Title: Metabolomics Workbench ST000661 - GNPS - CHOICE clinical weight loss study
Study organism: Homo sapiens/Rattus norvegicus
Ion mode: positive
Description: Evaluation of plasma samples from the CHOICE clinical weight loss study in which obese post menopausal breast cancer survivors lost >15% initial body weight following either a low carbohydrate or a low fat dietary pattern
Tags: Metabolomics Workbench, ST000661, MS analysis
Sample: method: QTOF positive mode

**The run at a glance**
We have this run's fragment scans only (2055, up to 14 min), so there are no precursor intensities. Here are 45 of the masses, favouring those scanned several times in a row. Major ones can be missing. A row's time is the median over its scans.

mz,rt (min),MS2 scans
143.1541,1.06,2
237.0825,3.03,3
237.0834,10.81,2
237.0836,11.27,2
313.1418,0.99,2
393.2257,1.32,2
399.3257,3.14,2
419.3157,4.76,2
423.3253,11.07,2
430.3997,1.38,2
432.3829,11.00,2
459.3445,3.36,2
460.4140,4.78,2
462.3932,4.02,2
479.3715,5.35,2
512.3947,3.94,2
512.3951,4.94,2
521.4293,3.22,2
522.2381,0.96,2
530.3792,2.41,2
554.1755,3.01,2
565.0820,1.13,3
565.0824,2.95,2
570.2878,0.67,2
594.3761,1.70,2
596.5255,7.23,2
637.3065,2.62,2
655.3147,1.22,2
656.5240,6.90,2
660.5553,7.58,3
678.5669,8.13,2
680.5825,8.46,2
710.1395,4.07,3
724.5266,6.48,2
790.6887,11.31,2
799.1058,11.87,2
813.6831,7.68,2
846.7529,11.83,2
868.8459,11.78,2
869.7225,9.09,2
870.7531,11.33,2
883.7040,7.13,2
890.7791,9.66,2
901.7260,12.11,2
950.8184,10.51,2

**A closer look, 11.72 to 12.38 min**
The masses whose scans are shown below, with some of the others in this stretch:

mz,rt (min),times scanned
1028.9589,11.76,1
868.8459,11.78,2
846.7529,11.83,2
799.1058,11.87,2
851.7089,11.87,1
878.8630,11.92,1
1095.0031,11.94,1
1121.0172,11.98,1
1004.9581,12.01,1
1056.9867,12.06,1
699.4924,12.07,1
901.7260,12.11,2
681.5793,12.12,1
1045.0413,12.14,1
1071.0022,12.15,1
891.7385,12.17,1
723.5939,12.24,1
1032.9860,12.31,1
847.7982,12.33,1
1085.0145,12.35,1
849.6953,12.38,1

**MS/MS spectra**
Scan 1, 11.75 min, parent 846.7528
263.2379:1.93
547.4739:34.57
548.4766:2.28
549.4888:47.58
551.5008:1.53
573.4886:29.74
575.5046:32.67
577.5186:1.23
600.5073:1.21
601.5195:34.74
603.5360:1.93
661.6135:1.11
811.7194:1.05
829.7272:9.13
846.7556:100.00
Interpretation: Level 3: TG 50:3 | C53H96O6 | [M+NH4]+.
Peaks:
- 846.7556 C53H100NO6+ (precursor)
- 829.7272 C53H97O6+ loss of NH3
- 603.5360 C39H71O4+
- 601.5195 C39H69O4+
- 575.5046 C37H67O4+
- 573.4886 C37H65O4+
- 549.4888 C35H65O4+
- 547.4739 C35H63O4+
- 263.2379 C18H31O+

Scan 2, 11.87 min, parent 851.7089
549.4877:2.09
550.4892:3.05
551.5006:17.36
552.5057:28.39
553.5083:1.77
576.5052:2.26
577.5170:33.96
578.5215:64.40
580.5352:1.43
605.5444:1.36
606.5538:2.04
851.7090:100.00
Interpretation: Appears at about the same time as scan 1, and together they fit one molecule, C53H96O6, as [M+NH4]+ there and [M+Na]+ here. So this ion is probably C53H96NaO6+.

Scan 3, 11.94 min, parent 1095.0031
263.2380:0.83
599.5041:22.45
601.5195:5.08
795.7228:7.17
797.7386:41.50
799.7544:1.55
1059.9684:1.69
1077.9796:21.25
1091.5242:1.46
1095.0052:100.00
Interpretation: Best ion formula, uncertain: C71H132NO6+.
Peaks:
- 1095.0052 C71H132NO6+ (precursor)
- 1077.9796 C71H129O6+ loss of NH3
- 1059.9684 C71H127O5+ loss of H2O + NH3
- 797.7386 C53H97O4+
- 795.7228 C53H95O4+

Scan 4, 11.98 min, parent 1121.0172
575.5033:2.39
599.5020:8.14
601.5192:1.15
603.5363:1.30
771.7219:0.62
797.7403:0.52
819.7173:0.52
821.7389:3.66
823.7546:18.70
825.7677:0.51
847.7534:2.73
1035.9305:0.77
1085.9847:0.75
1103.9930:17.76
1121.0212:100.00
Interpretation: Likely formula C73H130O6 ([M+NH4]+, ion C73H134NO6+). (p = 0.89). Likely class: Glycerolipids.
Peaks:
- 1121.0212 C73H134NO6+ (precursor)
- 1103.9930 C73H131O6+ loss of NH3
- 1085.9847 C73H129O5+ loss of H2O + NH3
- 1035.9305 C68H123O6+ loss of C5H11N
- 847.7534 C57H99O4+
- 823.7546 C55H99O4+
- 821.7389 C55H97O4+

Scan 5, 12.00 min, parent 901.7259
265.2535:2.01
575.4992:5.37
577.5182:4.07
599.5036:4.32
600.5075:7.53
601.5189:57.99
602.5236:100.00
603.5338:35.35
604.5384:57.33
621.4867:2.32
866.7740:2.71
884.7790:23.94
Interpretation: Best ion formula, uncertain: C57H98NaO6+.
Peaks:
- 575.4992 C35H68NaO4+

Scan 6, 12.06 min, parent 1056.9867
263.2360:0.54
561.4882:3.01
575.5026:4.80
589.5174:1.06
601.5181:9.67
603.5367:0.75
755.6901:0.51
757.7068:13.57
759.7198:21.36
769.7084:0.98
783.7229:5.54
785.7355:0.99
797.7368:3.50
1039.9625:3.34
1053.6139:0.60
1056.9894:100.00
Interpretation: Ion formula C68H130NO6+; adduct and structure open. (p = 0.98). Likely class: Glycerolipids.
Peaks:
- 1056.9894 C68H130NO6+ (precursor)
- 1039.9625 C68H127O6+ loss of NH3
- 797.7368 C53H97O4+
- 785.7355 C52H97O4+
- 783.7229 C52H95O4+
- 769.7084 C51H93O4+
- 757.7068 C50H93O4+
- 601.5181 C39H69O4+
- 589.5174 C38H69O4+

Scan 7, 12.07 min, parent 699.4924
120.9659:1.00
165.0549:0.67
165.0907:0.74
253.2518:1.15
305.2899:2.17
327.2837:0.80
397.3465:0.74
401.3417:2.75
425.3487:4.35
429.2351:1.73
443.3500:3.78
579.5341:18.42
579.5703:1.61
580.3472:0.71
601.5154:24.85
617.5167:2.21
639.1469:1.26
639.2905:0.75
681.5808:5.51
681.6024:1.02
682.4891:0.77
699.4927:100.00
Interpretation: A weak lead: PA 34:0, C37H73O8P, [M+Na]+. (p = 0.62).
Peaks:
- 699.4927 C37H73NaO8P+ (precursor)
- 601.5154 C37H70NaO4+ loss of H3PO4
- 579.5341 C35H72NaO4+
- 401.3417 C25H46NaO2+
- 253.2518 C17H33O+

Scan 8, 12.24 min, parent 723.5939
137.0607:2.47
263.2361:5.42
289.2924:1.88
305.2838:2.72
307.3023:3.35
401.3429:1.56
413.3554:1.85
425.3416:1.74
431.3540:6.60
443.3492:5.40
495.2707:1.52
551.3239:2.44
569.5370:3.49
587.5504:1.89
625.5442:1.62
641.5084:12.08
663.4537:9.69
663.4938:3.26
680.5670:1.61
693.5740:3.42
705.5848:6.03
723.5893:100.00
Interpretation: Precursor loses H2O to 705.5848. Low-mass fragments fit 137.0607 C8H9O2+. No confident formula. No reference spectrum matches.

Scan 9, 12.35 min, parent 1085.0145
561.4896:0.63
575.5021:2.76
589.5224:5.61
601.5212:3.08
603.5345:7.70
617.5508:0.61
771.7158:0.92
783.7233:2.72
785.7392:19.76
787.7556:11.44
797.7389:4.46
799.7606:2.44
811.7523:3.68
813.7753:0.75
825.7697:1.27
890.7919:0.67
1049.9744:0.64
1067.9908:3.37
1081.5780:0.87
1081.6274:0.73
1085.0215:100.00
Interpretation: Best ion formula, uncertain: C70H134NO6+.
Peaks:
- 1085.0215 C70H134NO6+ (precursor)
- 1067.9908 C70H131O6+ loss of NH3
- 825.7697 C55H101O4+
- 811.7523 C54H99O4+
- 797.7389 C53H97O4+
- 787.7556 C52H99O4+
- 785.7392 C52H97O4+
- 783.7233 C52H95O4+
- 603.5345 C39H71O4+
- 601.5212 C39H69O4+

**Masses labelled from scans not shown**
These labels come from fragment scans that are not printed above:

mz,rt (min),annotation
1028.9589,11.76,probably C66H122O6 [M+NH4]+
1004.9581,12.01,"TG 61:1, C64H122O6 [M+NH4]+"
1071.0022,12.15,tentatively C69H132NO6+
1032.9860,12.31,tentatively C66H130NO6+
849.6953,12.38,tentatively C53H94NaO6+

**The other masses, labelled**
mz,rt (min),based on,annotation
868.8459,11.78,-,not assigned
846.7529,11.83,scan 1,"TG 50:3, C53H96O6 [M+NH4]+"
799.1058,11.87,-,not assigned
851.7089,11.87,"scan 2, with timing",probably [M+Na]+ of the molecule that gives 846.7529 (TG 50:3)
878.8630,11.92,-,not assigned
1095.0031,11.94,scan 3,tentatively C71H132NO6+
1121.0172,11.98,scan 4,probably C73H130O6 [M+NH4]+
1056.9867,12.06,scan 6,C68H130NO6+
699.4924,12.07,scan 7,"tentatively PA 34:0, C37H73O8P [M+Na]+"
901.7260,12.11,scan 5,tentatively C57H98NaO6+
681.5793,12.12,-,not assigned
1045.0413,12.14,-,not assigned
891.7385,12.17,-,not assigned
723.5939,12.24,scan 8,not assigned
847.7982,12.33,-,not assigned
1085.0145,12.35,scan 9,tentatively C70H134NO6+

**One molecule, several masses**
- At 11.83 min, 2 masses probably come from one molecule, TG 50:3 (C53H96O6): 846.7529 [M+NH4]+ and 851.7089 [M+Na]+.